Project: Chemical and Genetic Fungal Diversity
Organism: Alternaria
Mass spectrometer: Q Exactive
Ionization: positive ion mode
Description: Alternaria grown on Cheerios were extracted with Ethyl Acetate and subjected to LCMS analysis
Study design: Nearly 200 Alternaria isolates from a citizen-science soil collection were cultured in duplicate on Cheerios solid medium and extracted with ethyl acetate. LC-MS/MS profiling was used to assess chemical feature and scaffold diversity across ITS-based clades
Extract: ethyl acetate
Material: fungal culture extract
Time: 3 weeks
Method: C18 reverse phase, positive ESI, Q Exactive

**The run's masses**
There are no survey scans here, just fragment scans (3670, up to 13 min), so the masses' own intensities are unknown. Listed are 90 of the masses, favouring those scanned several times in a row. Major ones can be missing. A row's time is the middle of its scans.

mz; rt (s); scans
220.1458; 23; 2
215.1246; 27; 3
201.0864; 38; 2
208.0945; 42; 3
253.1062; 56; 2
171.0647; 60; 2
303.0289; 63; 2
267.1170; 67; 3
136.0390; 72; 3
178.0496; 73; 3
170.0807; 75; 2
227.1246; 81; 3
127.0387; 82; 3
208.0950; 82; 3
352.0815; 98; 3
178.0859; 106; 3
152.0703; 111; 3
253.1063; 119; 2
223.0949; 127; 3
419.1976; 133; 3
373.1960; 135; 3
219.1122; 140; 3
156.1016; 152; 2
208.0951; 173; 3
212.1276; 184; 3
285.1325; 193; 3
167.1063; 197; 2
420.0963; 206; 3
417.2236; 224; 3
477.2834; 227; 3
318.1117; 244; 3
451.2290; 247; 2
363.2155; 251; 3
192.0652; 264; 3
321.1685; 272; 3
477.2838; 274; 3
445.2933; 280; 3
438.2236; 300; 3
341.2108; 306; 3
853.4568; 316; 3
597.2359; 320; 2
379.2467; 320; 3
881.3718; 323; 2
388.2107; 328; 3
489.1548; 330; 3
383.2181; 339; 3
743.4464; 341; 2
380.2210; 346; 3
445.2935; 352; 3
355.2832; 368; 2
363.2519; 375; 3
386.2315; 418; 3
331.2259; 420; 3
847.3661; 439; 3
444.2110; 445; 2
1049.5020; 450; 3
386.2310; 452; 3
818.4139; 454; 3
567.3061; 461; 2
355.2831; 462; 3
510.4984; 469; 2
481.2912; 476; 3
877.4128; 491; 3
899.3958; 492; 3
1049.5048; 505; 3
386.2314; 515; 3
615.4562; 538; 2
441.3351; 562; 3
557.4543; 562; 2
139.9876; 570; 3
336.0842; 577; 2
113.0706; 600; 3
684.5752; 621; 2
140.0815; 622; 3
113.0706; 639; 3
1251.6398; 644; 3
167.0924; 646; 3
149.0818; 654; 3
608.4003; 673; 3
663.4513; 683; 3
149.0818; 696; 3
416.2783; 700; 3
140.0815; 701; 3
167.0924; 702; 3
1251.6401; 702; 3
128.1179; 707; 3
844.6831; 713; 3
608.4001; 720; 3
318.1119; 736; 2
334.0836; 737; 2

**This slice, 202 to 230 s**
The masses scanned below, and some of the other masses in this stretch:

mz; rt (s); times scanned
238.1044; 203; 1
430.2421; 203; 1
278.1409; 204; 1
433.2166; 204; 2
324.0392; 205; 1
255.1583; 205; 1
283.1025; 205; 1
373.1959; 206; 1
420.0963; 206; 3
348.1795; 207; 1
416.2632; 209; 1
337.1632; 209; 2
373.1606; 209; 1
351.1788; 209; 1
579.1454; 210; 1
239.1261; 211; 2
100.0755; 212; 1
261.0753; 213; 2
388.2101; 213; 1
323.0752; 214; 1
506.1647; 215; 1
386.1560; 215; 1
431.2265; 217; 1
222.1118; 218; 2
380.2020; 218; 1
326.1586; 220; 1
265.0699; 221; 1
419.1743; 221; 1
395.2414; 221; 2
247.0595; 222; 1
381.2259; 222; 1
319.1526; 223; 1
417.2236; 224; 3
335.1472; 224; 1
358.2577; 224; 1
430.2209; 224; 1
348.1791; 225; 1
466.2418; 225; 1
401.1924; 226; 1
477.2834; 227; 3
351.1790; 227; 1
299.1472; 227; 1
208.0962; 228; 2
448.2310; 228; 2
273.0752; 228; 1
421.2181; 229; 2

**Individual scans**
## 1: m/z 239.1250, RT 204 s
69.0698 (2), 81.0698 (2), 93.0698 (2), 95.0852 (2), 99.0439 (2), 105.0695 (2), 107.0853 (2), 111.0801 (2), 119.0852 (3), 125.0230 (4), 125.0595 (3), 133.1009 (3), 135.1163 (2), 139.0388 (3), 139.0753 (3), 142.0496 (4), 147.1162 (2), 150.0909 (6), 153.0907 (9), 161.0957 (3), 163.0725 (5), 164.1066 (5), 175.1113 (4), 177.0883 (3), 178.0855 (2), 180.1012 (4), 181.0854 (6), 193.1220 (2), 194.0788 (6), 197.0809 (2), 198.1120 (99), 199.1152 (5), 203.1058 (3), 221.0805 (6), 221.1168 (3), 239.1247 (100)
No formula scored well. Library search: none.

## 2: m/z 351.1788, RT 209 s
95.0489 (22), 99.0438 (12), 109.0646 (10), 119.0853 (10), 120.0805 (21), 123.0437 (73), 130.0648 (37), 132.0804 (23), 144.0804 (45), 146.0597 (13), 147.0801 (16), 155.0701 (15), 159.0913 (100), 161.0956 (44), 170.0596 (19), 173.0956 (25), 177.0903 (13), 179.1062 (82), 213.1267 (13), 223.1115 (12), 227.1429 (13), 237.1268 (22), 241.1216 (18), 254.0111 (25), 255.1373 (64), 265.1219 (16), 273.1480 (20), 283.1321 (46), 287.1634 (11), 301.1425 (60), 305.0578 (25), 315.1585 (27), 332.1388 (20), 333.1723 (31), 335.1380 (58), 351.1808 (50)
Mass differences fit 2 H2O to 315.1585, CH2O2 + H2O to 287.1634. Low-mass fragments fit 159.0913 C10H11N2+, 155.0701 C8H11O3+, 144.0804 C10H10N+, 132.0804 C9H10N+, 130.0648 C9H8N+, 123.0437 C7H7O2+, 120.0805 C8H10N+, 119.0853 C9H11+, 109.0646 C7H9O+, 99.0438 C5H7O2+, 95.0489 C6H7O+. No formula scored well. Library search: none.

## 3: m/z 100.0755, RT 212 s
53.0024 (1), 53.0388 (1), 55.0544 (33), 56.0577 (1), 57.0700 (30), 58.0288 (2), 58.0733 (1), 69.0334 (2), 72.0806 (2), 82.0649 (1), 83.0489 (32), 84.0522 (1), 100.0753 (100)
Composition C5H10NO+; not identified further. Confidence 1.00.
Peak assignments:
  100.0753 = C5H10NO+ (precursor)
  83.0489 = C5H7O+ (NH3 lost)
  72.0806 = C4H10N+ (CO lost)
  69.0334 = C4H5O+ (CH5N lost)
  58.0288 = C2H4NO+ (C3H6 lost)
  57.0700 = C4H9+ (HNCO lost)
  55.0544 = C4H7+ (CH3NO lost)

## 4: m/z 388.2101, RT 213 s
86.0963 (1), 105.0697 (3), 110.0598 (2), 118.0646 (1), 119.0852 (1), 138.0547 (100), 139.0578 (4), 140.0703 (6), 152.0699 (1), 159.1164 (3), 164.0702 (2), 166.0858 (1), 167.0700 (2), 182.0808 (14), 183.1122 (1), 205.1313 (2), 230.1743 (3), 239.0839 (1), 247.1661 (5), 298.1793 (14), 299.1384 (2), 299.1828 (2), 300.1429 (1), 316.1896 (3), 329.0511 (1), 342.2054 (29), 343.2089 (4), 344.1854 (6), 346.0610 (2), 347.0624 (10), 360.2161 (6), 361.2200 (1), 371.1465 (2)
Composition C22H30NO5+; not identified further. Confidence 0.94.
Peak assignments:
  360.2161 = C21H30NO4+ (CO lost)
  344.1854 = C20H26NO4+ (C2H4O lost)
  342.2054 = C21H28NO3+ (CH2O2 lost)
  298.1793 = C19H24NO2+ (C3H6O3 lost)
  182.0808 = C9H12NO3+
  140.0703 = C7H10NO2+
  138.0547 = C7H8NO2+

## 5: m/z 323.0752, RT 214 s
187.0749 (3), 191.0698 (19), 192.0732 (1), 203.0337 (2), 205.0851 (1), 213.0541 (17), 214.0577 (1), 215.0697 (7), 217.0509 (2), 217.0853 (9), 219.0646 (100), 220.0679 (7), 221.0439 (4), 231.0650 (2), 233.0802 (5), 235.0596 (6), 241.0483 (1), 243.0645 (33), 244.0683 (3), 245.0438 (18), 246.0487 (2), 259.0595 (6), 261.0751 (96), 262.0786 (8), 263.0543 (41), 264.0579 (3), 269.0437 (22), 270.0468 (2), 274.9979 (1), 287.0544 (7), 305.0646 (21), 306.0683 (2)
Composition C15H15O8+; not identified further. Confidence 1.00.
Peak assignments:
  305.0646 = C15H13O7+ (H2O lost)
  287.0544 = C15H11O6+ (2 H2O lost)
  269.0437 = C15H9O5+ (3 H2O lost)
  263.0543 = C13H11O6+ (C2H4O2 lost)
  261.0751 = C14H13O5+ (CH2O3 lost)
  259.0595 = C14H11O5+ (CH2O2 + H2O lost)
  245.0438 = C13H9O5+ (C2H6O3 lost)
  243.0645 = C14H11O4+ (CH4O4 lost)
  235.0596 = C12H11O5+ (C3H4O3 lost)
  233.0802 = C13H13O4+ (C2H2O4 lost)
  219.0646 = C12H11O4+
  217.0853 = C13H13O3+
  215.0697 = C13H11O3+
  213.0541 = C13H9O3+
  191.0698 = C11H11O3+

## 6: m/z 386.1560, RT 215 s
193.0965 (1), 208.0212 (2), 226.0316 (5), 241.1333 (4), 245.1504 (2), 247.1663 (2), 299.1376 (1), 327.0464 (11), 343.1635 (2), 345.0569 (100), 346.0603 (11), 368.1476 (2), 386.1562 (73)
Tentative composition C19H25NNaO6+. Another ion of the same compound would help confirm this. Much of the strong signal is not assigned to this ion.

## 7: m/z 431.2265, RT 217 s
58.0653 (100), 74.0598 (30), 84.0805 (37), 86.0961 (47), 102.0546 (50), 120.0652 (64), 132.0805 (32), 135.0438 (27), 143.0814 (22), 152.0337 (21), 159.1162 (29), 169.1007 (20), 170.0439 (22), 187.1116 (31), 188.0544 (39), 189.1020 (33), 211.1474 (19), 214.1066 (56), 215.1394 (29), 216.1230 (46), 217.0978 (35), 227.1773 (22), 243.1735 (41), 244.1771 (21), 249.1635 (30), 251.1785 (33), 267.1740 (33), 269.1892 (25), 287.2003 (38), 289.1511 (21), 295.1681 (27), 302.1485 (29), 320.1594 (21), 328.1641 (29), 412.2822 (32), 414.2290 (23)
Likely formula C22H30N4O5 ([M+H]+, ion C22H31N4O5+). This scan alone may not settle the call. Confidence 0.77.
Peak assignments:
  328.1641 = C18H22N3O3+
  320.1594 = C16H22N3O4+
  302.1485 = C16H20N3O3+
  295.1681 = C20H23O2+
  287.2003 = C19H27O2+
  269.1892 = C19H25O+
  267.1740 = C19H23O+
  251.1785 = C19H23+
  249.1635 = C19H21+
  243.1735 = C17H23O+
  216.1230 = C10H18NO4+
  215.1394 = C10H19N2O3+
  214.1066 = C10H16NO4+
  211.1474 = C16H19+
  189.1020 = C11H13N2O+
  188.0544 = C7H10NO5+
  187.1116 = C13H15O+
  170.0439 = C7H8NO4+
  169.1007 = C13H13+
  159.1162 = C12H15+
  152.0337 = C7H6NO3+
  143.0814 = C6H11N2O2+
  135.0438 = C8H7O2+
  132.0805 = C9H10N+
  120.0652 = C4H10NO3+
  102.0546 = C4H8NO2+
  86.0961 = C5H12N+
  84.0805 = C5H10N+
  74.0598 = C3H8NO+
  58.0653 = C3H8N+

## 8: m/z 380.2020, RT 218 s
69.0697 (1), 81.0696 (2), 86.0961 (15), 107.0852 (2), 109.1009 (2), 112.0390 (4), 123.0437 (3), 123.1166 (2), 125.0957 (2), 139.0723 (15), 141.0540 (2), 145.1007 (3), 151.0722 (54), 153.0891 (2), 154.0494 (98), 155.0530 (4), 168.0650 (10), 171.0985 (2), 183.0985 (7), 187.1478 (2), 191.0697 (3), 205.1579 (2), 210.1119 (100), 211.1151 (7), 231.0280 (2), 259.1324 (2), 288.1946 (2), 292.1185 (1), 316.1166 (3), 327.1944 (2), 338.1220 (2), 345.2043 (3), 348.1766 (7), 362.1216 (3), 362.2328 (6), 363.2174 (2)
Low-mass fragments fit 168.0650 C8H10NO3+, 154.0494 C7H8NO3+, 86.0961 C5H12N+. No formula scored well. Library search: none.

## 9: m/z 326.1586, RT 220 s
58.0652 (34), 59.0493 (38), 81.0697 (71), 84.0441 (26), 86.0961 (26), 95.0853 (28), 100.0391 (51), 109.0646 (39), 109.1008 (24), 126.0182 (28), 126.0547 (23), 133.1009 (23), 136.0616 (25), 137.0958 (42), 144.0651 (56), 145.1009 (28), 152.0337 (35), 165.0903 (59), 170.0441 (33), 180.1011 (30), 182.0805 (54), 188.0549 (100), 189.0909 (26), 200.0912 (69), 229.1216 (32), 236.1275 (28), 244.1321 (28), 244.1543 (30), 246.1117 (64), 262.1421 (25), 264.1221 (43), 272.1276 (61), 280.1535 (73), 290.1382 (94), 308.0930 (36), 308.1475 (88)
Likely formula C16H23NO6 ([M+H]+, ion C16H24NO6+). Confidence 0.96.
Peak assignments:
  308.1475 = C16H22NO5+ (H2O lost)
  290.1382 = C16H20NO4+ (2 H2O lost)
  280.1535 = C15H22NO4+ (CH2O2 lost)
  272.1276 = C16H18NO3+ (3 H2O lost)
  264.1221 = C14H18NO4+ (C2H6O2 lost)
  262.1421 = C15H20NO3+ (CH2O2 + H2O lost)
  246.1117 = C14H16NO3+
  244.1543 = C12H22NO4+ (C4H2O2 lost)
  244.1321 = C15H18NO2+
  236.1275 = C13H18NO3+ (C3H6O3 lost)
  229.1216 = C15H17O2+
  200.0912 = C9H14NO4+
  189.0909 = C12H13O2+
  188.0549 = C7H10NO5+
  182.0805 = C9H12NO3+
  180.1011 = C10H14NO2+
  170.0441 = C7H8NO4+
  165.0903 = C10H13O2+
  152.0337 = C7H6NO3+
  145.1009 = C11H13+
  144.0651 = C6H10NO3+
  137.0958 = C9H13O+
  133.1009 = C10H13+
  126.0547 = C6H8NO2+
  126.0182 = C5H4NO3+
  109.1008 = C8H13+
  109.0646 = C7H9O+
  100.0391 = C4H6NO2+
  95.0853 = C7H11+
  86.0961 = C5H12N+
  84.0441 = C4H6NO+
  81.0697 = C6H9+
  59.0493 = C3H7O+
  58.0652 = C3H8N+

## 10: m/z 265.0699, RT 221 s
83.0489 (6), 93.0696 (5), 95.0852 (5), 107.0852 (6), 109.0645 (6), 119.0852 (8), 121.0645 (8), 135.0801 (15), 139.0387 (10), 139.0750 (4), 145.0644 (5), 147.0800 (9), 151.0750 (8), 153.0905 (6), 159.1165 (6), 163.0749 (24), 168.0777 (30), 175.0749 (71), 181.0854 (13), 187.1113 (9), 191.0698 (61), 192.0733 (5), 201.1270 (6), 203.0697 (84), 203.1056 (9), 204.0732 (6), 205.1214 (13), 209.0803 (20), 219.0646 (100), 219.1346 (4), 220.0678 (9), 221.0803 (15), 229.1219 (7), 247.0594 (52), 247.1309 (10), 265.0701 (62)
Likely formula C13H12O6 ([M+H]+, ion C13H13O6+). Confidence 0.82.
Peak assignments:
  265.0701 = C13H13O6+ (precursor)
  247.0594 = C13H11O5+ (H2O lost)
  221.0803 = C12H13O4+ (CO2 lost)
  219.0646 = C12H11O4+ (CH2O2 lost)
  209.0803 = C11H13O4+ (C2O2 lost)
  203.0697 = C12H11O3+ (CH2O3 lost)
  191.0698 = C11H11O3+ (C2H2O3 lost)
  181.0854 = C10H13O3+ (C3O3 lost)
  175.0749 = C11H11O2+ (C2H2O4 lost)
  163.0749 = C10H11O2+
  151.0750 = C9H11O2+
  147.0800 = C10H11O+
  145.0644 = C10H9O+
  139.0387 = C7H7O3+
  135.0801 = C9H11O+
  121.0645 = C8H9O+
  119.0852 = C9H11+
  109.0645 = C7H9O+
  93.0696 = C7H9+
  83.0489 = C5H7O+

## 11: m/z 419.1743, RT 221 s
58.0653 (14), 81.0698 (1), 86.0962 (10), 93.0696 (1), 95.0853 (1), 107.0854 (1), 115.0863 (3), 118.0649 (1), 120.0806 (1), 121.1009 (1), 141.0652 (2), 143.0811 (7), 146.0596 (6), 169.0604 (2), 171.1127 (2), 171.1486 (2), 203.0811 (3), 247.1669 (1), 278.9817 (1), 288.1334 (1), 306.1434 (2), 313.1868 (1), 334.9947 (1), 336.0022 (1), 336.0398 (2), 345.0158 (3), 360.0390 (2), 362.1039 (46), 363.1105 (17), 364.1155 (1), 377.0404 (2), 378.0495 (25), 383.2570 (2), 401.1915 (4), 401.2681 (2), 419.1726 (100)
Low-mass fragments fit 143.0811 C6H11N2O2+, 115.0863 C5H11N2O+, 86.0962 C5H12N+, 58.0653 C3H8N+. No formula scored well. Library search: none.

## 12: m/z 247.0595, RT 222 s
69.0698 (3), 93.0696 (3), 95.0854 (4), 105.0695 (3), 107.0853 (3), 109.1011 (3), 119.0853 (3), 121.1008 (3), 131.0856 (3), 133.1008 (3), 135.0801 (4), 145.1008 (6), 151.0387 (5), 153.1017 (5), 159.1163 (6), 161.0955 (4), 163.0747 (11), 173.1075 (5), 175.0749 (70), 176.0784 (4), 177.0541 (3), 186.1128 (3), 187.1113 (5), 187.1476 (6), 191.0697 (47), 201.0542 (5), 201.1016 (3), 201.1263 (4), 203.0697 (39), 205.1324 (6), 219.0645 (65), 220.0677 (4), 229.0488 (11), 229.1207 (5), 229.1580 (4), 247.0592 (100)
Appears at about the same time as scan 10, and together they fit one molecule, C13H12O6, as [M+H]+ there and [M+H-H2O]+ here. The ion is then C13H11O5+.
Peak assignments:
  247.0592 = C13H11O5+ (precursor)
  229.0488 = C13H9O4+ (H2O lost)
  219.0645 = C12H11O4+ (CO lost)
  203.0697 = C12H11O3+ (CO2 lost)
  201.0542 = C12H9O3+ (CH2O2 lost)
  191.0697 = C11H11O3+ (C2O2 lost)
  177.0541 = C10H9O3+ (C3H2O2 lost)
  175.0749 = C11H11O2+ (C2O3 lost)
  163.0747 = C10H11O2+ (C3O3 lost)
  151.0387 = C8H7O3+ (C5H4O2 lost)
  131.0856 = C10H11+

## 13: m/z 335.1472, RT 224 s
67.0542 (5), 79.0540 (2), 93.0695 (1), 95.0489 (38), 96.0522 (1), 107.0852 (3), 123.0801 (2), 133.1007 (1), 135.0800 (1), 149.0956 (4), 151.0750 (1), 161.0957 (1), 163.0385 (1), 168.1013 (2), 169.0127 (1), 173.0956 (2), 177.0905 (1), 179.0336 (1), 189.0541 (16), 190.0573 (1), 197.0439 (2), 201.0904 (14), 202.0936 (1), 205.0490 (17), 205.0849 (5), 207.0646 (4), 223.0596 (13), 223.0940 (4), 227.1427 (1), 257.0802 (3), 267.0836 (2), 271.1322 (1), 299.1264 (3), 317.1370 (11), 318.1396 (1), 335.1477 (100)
Likely formula C18H22O6 ([M+H]+, ion C18H23O6+). Confidence 0.80.
Peak assignments:
  335.1477 = C18H23O6+ (precursor)
  317.1370 = C18H21O5+ (H2O lost)
  299.1264 = C18H19O4+ (2 H2O lost)
  257.0802 = C15H13O4+
  223.0596 = C11H11O5+
  207.0646 = C11H11O4+
  205.0849 = C12H13O3+
  205.0490 = C11H9O4+
  201.0904 = C13H13O2+
  197.0439 = C9H9O5+
  189.0541 = C11H9O3+
  173.0956 = C12H13O+
  149.0956 = C10H13O+
  123.0801 = C8H11O+
  107.0852 = C8H11+
  95.0489 = C6H7O+
  79.0540 = C6H7+
  67.0542 = C5H7+

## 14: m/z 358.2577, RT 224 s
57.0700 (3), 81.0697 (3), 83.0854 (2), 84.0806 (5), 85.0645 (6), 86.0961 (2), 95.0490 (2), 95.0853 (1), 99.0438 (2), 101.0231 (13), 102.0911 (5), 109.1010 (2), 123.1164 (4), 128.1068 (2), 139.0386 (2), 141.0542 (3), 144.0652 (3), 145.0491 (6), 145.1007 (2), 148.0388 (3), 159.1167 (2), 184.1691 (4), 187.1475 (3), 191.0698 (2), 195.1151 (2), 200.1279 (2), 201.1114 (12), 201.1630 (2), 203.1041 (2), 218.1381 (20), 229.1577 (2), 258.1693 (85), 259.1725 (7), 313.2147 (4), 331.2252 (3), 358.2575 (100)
Likely formula C19H35NO5 ([M+H]+, ion C19H36NO5+). Confidence 0.97.
Structure candidates for C19H35NO5 [M+H]+, most likely first:
  CCCCOC(=O)CCC(=O)OCCN1C(C)(C)CC(O)CC1(C)C (in silico), p=20%
  CC(C)COC(=O)CCC(=O)OCCN1C(C)(C)CC(O)CC1(C)C (in silico), p=3%
  something else, p=77%
Peak assignments:
  358.2575 = C19H36NO5+ (precursor)
  258.1693 = C13H24NO4+
  218.1381 = C10H20NO4+
  201.1114 = C10H17O4+
  184.1691 = C11H22NO+
  145.0491 = C6H9O4+
  123.1164 = C9H15+
  102.0911 = C5H12NO+
  101.0231 = C4H5O3+
  85.0645 = C5H9O+
  84.0806 = C5H10N+
  81.0697 = C6H9+

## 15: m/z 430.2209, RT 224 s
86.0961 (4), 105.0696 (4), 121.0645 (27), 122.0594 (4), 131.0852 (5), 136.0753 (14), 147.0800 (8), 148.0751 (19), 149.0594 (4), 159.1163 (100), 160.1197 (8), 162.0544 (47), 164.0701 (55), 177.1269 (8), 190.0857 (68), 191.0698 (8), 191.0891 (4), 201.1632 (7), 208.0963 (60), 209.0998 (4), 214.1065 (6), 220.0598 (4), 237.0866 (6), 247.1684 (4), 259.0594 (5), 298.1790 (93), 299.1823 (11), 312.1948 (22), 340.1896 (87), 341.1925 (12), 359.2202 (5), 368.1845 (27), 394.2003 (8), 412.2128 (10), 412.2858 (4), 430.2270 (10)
Composition C24H32NO6+; not identified further. Confidence 0.96.
Peak assignments:
  394.2003 = C24H28NO4+ (2 H2O lost)
  368.1845 = C22H26NO4+ (C2H6O2 lost)
  359.2202 = C22H31O4+ (C2HNO2 lost)
  340.1896 = C21H26NO3+ (C3H6O3 lost)
  312.1948 = C20H26NO2+
  298.1790 = C19H24NO2+
  259.0594 = C14H11O5+
  247.1684 = C16H23O2+
  220.0598 = C11H10NO4+
  214.1065 = C10H16NO4+
  208.0963 = C11H14NO3+
  201.1632 = C15H21+
  191.0698 = C11H11O3+
  190.0857 = C11H12NO2+
  177.1269 = C12H17O+
  164.0701 = C9H10NO2+
  162.0544 = C9H8NO2+
  159.1163 = C12H15+
  149.0594 = C9H9O2+
  148.0751 = C9H10NO+
  147.0800 = C10H11O+
  136.0753 = C8H10NO+
  131.0852 = C10H11+
  122.0594 = C7H8NO+
  121.0645 = C8H9O+
  105.0696 = C8H9+
  86.0961 = C5H12N+

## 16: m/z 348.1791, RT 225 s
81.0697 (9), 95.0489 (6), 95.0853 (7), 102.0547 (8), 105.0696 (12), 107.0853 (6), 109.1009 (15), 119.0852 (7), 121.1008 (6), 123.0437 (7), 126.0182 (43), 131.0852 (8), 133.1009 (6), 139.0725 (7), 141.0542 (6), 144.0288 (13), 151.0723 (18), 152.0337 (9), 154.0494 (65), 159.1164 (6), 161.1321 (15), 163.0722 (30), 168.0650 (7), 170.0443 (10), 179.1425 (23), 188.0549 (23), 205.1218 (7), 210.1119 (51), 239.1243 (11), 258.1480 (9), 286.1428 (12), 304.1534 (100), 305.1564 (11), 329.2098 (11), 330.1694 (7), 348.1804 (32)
Likely formula C19H25NO5 ([M+H]+, ion C19H26NO5+). Confidence 0.95.
Peak assignments:
  348.1804 = C19H26NO5+ (precursor)
  330.1694 = C19H24NO4+ (H2O lost)
  304.1534 = C17H22NO4+ (C2H4O lost)
  286.1428 = C17H20NO3+ (C2H6O2 lost)
  258.1480 = C16H20NO2+ (C3H6O3 lost)
  210.1119 = C11H16NO3+
  205.1218 = C13H17O2+
  188.0549 = C7H10NO5+
  179.1425 = C12H19O+
  170.0443 = C7H8NO4+
  168.0650 = C8H10NO3+
  161.1321 = C12H17+
  159.1164 = C12H15+
  154.0494 = C7H8NO3+
  152.0337 = C7H6NO3+
  144.0288 = C5H6NO4+
  141.0542 = C7H9O3+
  133.1009 = C10H13+
  131.0852 = C10H11+
  126.0182 = C5H4NO3+
  123.0437 = C7H7O2+
  119.0852 = C9H11+
  109.1009 = C8H13+
  107.0853 = C8H11+
  105.0696 = C8H9+
  102.0547 = C4H8NO2+
  95.0853 = C7H11+
  95.0489 = C6H7O+
  81.0697 = C6H9+

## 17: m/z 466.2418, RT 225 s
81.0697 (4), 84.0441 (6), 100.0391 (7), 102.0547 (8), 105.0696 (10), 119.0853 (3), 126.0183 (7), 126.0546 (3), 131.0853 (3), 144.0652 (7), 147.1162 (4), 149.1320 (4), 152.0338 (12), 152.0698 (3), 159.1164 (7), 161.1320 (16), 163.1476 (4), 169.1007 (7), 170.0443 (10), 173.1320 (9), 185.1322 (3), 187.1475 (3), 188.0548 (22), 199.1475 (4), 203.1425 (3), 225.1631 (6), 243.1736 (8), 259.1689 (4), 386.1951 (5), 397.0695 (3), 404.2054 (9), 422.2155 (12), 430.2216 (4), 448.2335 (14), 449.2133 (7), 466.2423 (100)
Likely formula C24H35NO8 ([M+H]+, ion C24H36NO8+). Confidence 0.83.
Peak assignments:
  466.2423 = C24H36NO8+ (precursor)
  430.2216 = C24H32NO6+ (2 H2O lost)
  422.2155 = C22H32NO7+ (C2H4O lost)
  404.2054 = C22H30NO6+ (C2H6O2 lost)
  386.1951 = C22H28NO5+
  259.1689 = C17H23O2+
  243.1736 = C17H23O+
  225.1631 = C17H21+
  203.1425 = C14H19O+
  199.1475 = C15H19+
  188.0548 = C7H10NO5+
  187.1475 = C14H19+
  185.1322 = C14H17+
  173.1320 = C13H17+
  170.0443 = C7H8NO4+
  169.1007 = C13H13+
  163.1476 = C12H19+
  161.1320 = C12H17+
  159.1164 = C12H15+
  152.0698 = C8H10NO2+
  152.0338 = C7H6NO3+
  149.1320 = C11H17+
  147.1162 = C11H15+
  144.0652 = C6H10NO3+
  131.0853 = C10H11+
  126.0546 = C6H8NO2+
  126.0183 = C5H4NO3+
  119.0853 = C9H11+
  105.0696 = C8H9+
  102.0547 = C4H8NO2+
  100.0391 = C4H6NO2+
  84.0441 = C4H6NO+
  81.0697 = C6H9+

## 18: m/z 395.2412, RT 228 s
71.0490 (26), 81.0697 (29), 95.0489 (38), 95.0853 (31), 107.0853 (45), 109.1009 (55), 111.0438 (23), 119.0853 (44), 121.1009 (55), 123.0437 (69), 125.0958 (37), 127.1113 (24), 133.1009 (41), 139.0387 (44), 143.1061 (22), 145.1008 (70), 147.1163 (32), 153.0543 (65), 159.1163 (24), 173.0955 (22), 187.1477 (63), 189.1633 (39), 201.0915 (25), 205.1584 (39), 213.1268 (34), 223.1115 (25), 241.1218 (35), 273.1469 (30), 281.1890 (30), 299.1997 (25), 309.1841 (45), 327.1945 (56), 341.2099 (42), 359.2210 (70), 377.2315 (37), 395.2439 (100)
Likely formula C22H34O6 ([M+H]+, ion C22H35O6+). Confidence 0.86.
Structure candidates for C22H34O6 [M+H]+, most likely first:
  Guignardone W, COC1CC(O)C2=C(CC3C(C(C)=CCC(O)C(C)(C)O)CCC3(C)O2)C1=O, p=35%
  something else, p=65%
Peak assignments:
  395.2439 = C22H35O6+ (precursor)
  377.2315 = C22H33O5+ (H2O lost)
  359.2210 = C22H31O4+ (2 H2O lost)
  341.2099 = C22H29O3+ (3 H2O lost)
  327.1945 = C21H27O3+
  309.1841 = C21H25O2+
  299.1997 = C20H27O2+
  281.1890 = C20H25O+
  213.1268 = C15H17O+
  205.1584 = C14H21O+
  189.1633 = C14H21+
  187.1477 = C14H19+
  173.0955 = C12H13O+
  159.1163 = C12H15+
  153.0543 = C8H9O3+
  147.1163 = C11H15+
  145.1008 = C11H13+
  143.1061 = C8H15O2+
  139.0387 = C7H7O3+
  133.1009 = C10H13+
  127.1113 = C8H15O+
  125.0958 = C8H13O+
  123.0437 = C7H7O2+
  119.0853 = C9H11+
  111.0438 = C6H7O2+
  109.1009 = C8H13+
  107.0853 = C8H11+
  95.0853 = C7H11+
  95.0489 = C6H7O+
  81.0697 = C6H9+
  71.0490 = C4H7O+

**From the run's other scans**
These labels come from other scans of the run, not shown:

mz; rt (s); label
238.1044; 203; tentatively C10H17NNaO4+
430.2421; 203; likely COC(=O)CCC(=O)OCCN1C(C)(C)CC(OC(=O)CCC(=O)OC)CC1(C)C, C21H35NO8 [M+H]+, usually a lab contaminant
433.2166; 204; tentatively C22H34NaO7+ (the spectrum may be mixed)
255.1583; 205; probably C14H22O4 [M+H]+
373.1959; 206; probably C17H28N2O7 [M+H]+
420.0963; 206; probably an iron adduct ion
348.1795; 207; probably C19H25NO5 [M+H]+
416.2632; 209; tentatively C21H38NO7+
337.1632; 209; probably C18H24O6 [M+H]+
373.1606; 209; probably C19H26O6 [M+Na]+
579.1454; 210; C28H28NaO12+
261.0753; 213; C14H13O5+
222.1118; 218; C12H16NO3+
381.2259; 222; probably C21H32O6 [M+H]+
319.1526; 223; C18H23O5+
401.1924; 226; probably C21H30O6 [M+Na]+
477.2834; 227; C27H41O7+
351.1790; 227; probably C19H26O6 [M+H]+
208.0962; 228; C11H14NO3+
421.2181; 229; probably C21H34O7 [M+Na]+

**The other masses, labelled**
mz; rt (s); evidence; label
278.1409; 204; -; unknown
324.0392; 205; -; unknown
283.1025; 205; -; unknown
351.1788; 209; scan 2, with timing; probably [M+H]+ of the molecule that gives 373.1606 (C19H26O6)
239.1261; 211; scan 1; unknown
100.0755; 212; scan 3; C5H10NO+
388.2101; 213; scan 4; C22H30NO5+
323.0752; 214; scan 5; C15H15O8+
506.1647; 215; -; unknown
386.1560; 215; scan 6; tentatively C19H25NNaO6+ (the spectrum may be mixed)
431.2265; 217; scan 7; probably C22H30N4O5 [M+H]+
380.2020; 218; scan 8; unknown
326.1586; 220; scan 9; probably C16H23NO6 [M+H]+
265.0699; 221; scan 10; probably C13H12O6 [M+H]+
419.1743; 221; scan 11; unknown
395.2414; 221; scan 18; probably C22H34O6 [M+H]+
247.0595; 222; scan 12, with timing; probably [M+H-H2O]+ of the molecule that gives 265.0699 (C13H12O6)
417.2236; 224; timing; probably [M+Na]+ of the molecule that gives 395.2414 (C22H34O6)
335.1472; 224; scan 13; probably C18H22O6 [M+H]+
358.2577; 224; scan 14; probably C19H35NO5 [M+H]+
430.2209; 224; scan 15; C24H32NO6+
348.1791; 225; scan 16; probably C19H25NO5 [M+H]+
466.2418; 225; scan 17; probably C24H35NO8 [M+H]+
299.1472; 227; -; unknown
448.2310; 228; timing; probably [M+H-H2O]+ of the molecule that gives 466.2418 (C24H35NO8)
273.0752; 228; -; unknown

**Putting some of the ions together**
- At 209 s, 2 masses probably come from one molecule, C19H26O6: 373.1606 [M+Na]+ and 351.1788 [M+H]+.
- At 221 s, 2 masses probably come from one molecule, C13H12O6: 265.0699 [M+H]+ and 247.0595 [M+H-H2O]+.
- At 221 s, 2 masses probably come from one molecule, C22H34O6: 395.2414 [M+H]+ and 417.2236 [M+Na]+.
- At 225 s, 2 masses probably come from one molecule, C24H35NO8: 466.2418 [M+H]+ and 448.2310 [M+H-H2O]+.